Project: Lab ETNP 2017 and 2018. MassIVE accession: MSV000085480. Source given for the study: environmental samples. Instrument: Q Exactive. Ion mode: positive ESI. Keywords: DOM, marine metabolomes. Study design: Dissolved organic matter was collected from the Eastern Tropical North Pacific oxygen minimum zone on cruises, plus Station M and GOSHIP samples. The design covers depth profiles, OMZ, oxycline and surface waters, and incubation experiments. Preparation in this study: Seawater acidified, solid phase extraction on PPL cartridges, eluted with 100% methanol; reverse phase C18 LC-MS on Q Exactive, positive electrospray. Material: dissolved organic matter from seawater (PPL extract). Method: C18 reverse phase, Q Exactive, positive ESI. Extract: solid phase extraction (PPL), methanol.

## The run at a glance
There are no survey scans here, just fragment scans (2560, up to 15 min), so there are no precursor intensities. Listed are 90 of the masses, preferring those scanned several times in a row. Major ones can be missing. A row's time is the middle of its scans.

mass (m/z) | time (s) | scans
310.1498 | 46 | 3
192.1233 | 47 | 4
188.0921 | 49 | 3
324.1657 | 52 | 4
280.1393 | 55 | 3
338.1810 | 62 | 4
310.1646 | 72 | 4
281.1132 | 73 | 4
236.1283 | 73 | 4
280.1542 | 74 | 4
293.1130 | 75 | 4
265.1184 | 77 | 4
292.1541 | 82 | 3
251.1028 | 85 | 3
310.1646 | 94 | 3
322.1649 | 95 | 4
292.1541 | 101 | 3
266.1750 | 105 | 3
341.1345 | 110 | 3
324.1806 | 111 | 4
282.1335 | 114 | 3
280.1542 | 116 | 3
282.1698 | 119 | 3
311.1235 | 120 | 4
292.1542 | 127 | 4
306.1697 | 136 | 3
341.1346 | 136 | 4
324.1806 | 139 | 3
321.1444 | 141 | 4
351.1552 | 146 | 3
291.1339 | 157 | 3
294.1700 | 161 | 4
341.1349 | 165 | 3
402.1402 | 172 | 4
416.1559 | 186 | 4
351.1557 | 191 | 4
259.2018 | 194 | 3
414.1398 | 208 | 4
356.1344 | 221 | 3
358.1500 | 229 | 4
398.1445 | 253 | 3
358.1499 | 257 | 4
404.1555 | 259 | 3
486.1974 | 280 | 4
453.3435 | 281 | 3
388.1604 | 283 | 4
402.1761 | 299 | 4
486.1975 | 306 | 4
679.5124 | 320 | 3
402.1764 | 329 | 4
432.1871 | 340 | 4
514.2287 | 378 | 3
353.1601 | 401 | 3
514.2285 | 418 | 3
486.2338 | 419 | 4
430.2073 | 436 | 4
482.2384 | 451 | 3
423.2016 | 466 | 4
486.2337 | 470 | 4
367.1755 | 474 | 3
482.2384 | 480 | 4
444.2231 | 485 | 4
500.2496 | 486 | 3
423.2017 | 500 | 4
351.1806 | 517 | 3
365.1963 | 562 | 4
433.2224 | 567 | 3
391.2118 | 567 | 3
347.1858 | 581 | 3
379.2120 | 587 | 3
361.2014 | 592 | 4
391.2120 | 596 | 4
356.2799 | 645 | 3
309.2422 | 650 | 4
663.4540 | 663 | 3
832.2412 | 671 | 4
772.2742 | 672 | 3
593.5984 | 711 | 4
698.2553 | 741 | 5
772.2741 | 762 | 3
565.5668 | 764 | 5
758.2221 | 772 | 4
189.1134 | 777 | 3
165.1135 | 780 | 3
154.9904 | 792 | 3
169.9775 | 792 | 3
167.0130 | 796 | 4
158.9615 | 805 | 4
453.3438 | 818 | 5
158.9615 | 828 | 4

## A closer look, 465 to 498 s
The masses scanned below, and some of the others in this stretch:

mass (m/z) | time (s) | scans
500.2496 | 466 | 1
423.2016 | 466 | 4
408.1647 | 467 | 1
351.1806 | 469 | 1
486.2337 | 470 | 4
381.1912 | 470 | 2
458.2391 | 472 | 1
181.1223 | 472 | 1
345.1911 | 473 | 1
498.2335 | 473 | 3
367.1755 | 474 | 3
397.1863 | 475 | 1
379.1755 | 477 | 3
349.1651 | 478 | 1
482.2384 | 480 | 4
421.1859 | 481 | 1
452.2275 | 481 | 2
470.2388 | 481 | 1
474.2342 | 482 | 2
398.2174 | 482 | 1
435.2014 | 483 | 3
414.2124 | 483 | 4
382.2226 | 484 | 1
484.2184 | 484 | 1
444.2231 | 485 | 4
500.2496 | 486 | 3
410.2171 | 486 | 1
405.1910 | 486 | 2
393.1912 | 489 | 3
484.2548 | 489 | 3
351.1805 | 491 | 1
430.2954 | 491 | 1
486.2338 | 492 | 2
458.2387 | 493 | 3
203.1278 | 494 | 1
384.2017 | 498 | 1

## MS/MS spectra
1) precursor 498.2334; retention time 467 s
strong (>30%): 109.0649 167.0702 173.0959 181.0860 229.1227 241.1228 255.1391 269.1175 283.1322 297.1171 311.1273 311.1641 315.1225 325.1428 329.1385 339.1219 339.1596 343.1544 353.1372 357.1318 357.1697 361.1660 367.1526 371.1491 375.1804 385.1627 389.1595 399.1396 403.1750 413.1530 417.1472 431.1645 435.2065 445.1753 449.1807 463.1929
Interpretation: Peaks explained: 449.1807 C23H29O9+, 403.1750 C22H27O7+. Ion C24H36NO10+, likely [M+NH4]+ of C24H32O10; structure open. (p = 0.83)

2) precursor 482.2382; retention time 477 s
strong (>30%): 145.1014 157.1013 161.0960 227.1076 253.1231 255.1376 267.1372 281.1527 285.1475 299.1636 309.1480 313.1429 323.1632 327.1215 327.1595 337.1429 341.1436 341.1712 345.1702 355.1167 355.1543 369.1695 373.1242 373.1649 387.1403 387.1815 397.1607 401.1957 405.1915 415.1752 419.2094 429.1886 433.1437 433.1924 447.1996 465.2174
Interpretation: Ion C24H36NO9+, likely [M+NH4]+ of C24H32O9; structure open. (p = 0.94)

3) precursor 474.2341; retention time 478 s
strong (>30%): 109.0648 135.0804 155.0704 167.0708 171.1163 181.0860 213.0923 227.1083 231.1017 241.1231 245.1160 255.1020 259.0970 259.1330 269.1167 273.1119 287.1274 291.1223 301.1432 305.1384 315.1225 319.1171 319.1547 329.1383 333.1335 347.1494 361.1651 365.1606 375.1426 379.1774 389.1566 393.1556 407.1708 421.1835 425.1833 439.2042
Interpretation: Fragment formulas: 407.1708 C21H27O8+, 393.1556 C20H25O8+, 375.1426 C20H23O7+, 365.1606 C19H25O7+, 347.1494 C19H23O6+, 329.1383 C19H21O5+. Ion C22H36NO10+, likely [M+NH4]+ of C22H32O10; structure open. (p = 0.96)

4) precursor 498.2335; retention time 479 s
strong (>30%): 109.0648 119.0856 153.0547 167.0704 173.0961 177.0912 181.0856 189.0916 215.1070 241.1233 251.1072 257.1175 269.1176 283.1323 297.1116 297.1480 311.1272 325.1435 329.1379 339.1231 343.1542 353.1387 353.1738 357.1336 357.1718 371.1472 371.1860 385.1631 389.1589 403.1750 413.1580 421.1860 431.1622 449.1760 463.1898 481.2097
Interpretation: Peaks explained: 403.1750 C22H27O7+, 389.1589 C21H25O7+, 385.1631 C22H25O6+, 353.1387 C21H21O5+. Ion C24H36NO10+, likely [M+NH4]+ of C24H32O10; structure open. (p = 0.93)

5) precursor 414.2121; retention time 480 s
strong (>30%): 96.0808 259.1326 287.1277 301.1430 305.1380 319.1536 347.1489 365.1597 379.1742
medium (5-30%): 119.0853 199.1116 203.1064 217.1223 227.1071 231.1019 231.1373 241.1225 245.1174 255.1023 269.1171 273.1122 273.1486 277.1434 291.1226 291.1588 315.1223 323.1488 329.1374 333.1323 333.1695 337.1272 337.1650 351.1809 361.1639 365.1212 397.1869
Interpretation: Assigned product ions: 379.1742 C20H27O7+, 365.1597 C19H25O7+, 347.1489 C19H23O6+, 319.1536 C18H23O5+, 305.1380 C17H21O5+, 287.1277 C17H19O4+. Ion formula C20H32NO8+; adduct and structure open. (p = 1.00)

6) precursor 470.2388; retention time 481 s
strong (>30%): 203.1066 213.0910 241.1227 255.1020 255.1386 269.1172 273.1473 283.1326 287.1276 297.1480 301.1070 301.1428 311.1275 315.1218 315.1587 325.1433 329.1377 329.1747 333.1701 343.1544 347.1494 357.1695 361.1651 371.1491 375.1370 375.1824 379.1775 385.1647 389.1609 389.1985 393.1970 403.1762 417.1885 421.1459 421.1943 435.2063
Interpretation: Assigned product ions: 403.1762 C22H27O7+, 385.1647 C22H25O6+, 361.1651 C20H25O6+, 357.1695 C21H25O5+, 343.1544 C20H23O5+, 325.1433 C20H21O4+. Ion formula C23H36NO9+; adduct and structure open.

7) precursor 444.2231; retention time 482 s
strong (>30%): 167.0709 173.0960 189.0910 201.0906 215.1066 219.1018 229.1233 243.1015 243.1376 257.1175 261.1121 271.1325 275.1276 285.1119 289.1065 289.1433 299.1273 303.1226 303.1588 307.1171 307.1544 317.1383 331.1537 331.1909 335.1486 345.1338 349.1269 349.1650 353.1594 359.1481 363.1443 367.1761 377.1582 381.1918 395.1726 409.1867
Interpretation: Peaks explained: 377.1582 C20H25O7+, 349.1650 C19H25O6+. Ion C21H34NO9+, likely [M+NH4]+ of C21H30O9; structure open. (p = 0.96)

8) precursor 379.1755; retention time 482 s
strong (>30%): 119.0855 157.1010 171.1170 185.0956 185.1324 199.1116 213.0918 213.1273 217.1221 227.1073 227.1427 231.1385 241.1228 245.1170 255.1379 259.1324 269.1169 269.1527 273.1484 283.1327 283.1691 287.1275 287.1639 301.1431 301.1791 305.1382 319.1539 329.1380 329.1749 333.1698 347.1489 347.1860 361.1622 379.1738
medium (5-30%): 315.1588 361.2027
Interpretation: Ion formula C20H27O7+; adduct and structure open. (p = 1.00)

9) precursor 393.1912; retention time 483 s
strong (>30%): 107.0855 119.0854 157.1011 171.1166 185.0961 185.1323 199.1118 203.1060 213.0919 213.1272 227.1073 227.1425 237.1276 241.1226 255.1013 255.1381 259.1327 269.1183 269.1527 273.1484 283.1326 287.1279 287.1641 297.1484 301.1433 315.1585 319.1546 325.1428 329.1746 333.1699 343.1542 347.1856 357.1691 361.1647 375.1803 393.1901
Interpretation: Ion formula C21H29O7+; adduct and structure open. (p = 1.00)

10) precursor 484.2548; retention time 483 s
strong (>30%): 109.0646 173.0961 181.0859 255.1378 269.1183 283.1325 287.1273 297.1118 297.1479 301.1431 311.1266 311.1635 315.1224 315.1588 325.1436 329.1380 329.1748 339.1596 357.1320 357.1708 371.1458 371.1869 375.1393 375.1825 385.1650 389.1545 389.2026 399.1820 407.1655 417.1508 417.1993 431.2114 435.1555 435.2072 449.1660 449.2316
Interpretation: Best ion formula, uncertain: C24H38NO9+. A better scan would help confirm this. Much of the strong signal is not assigned to this ion.

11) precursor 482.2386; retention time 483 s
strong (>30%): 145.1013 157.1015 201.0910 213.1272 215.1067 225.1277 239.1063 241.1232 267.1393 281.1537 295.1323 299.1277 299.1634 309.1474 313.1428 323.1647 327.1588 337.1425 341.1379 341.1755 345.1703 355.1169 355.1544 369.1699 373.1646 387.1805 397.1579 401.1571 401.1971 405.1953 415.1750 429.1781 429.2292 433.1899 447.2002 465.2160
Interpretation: Best ion formula, uncertain: C24H36NO9+. This ion alone may not settle the call. (p = 0.73)

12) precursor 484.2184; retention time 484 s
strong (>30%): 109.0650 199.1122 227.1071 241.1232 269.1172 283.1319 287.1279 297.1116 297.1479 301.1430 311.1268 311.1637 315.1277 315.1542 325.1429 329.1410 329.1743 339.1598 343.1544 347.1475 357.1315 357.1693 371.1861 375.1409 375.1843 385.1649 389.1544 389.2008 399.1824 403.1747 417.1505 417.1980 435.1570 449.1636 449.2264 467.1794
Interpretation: Assigned ions: 385.1649 C22H25O6+, 371.1861 C22H27O5+, 357.1693 C21H25O5+, 311.1637 C20H23O3+. Ion formula C23H34NO10+; adduct and structure open. (p = 0.98)

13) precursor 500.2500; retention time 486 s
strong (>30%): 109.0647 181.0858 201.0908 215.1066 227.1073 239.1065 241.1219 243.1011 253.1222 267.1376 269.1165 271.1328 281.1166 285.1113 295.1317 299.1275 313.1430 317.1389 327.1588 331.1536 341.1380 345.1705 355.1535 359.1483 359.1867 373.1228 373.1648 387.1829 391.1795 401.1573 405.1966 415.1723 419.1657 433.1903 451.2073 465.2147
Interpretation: Best ion formula, uncertain: C24H38NO10+. A better scan would help confirm this.

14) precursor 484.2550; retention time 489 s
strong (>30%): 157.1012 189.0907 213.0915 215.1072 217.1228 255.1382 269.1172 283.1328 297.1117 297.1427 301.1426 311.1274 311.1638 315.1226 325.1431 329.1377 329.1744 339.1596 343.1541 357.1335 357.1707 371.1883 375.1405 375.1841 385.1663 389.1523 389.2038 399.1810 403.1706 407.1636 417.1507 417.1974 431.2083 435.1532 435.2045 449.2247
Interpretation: Assigned ions: 357.1707 C21H25O5+, 339.1596 C21H23O4+. Ion formula C24H38NO9+; adduct and structure open.

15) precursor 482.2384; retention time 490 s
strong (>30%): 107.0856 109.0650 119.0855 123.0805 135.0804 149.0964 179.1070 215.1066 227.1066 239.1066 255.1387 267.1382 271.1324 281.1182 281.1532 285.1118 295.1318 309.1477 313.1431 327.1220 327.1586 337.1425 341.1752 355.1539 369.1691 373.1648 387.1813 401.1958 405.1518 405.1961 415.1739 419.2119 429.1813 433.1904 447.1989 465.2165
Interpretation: Best ion formula, uncertain: C24H36NO9+. This ion alone may not settle the call. (p = 0.61)

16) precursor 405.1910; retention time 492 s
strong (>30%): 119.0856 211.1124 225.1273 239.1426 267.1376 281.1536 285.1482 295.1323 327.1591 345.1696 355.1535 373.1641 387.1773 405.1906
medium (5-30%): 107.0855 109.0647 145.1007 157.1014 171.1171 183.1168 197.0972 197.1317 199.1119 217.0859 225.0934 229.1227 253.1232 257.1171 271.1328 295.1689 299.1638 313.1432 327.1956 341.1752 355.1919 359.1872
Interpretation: Ion C22H29O7+, likely [M+H]+ of C22H28O7; structure open. (p = 0.84)

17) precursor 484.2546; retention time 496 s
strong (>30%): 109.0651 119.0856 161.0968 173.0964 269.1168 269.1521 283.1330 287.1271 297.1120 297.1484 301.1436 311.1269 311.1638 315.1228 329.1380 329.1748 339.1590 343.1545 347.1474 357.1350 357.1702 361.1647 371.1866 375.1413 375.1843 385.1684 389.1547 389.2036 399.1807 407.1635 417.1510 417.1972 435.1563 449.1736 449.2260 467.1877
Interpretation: Best ion formula, uncertain: C24H38NO9+. Much of the strong signal is not assigned to this ion.

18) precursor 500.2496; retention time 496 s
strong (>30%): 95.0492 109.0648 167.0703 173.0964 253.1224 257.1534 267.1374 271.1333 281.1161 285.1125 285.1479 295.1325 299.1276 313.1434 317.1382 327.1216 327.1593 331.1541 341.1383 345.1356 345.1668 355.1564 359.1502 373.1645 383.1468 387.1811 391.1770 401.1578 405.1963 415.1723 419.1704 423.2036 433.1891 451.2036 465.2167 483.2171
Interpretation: Ion C24H38NO10+, likely [M+NH4]+ of C24H34O10; structure open.

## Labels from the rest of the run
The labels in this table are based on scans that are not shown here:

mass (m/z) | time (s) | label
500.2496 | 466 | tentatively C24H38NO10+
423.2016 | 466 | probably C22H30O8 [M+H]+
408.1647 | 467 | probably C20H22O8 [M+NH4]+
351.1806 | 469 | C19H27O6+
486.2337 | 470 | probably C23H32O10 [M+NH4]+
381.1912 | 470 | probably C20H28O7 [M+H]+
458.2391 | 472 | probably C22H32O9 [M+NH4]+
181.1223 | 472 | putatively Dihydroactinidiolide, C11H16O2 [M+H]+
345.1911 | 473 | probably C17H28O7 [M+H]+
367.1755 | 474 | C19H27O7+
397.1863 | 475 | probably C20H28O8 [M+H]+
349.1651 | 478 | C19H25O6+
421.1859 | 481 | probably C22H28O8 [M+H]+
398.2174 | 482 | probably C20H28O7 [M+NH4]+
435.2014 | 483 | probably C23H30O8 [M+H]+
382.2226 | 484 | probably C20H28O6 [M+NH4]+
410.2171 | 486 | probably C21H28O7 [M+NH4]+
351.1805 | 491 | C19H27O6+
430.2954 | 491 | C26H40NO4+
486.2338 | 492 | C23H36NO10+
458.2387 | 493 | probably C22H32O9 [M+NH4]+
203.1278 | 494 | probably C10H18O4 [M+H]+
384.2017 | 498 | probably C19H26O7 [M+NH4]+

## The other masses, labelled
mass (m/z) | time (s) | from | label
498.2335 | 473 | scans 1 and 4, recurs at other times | probably C24H32O10 [M+NH4]+ (perhaps background, or a peak's tail)
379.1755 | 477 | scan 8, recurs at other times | C20H27O7+ (perhaps background, or a peak's tail)
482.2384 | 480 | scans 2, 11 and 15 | probably C24H32O9 [M+NH4]+
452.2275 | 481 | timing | probably [M+NH4]+ of the molecule that gives 435.2014 (C23H30O8)
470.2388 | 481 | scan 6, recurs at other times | probably C23H36NO9+ (perhaps background, or a peak's tail)
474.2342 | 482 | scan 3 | probably C22H32O10 [M+NH4]+
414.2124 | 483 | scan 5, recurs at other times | C20H32NO8+ (perhaps background, or a peak's tail)
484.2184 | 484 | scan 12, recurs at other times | C23H34NO10+ (perhaps background, or a peak's tail)
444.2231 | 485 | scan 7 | probably C21H30O9 [M+NH4]+
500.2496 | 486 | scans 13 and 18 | probably C24H34O10 [M+NH4]+
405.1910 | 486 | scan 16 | probably C22H28O7 [M+H]+
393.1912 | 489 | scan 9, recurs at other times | C21H29O7+ (perhaps background, or a peak's tail)
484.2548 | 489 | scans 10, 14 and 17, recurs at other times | tentatively C24H38NO9+ (the spectrum may be mixed) (perhaps background, or a peak's tail)

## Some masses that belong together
- At 483 s, 2 masses probably come from one molecule, C23H30O8: 435.2014 [M+H]+ and 452.2275 [M+NH4]+.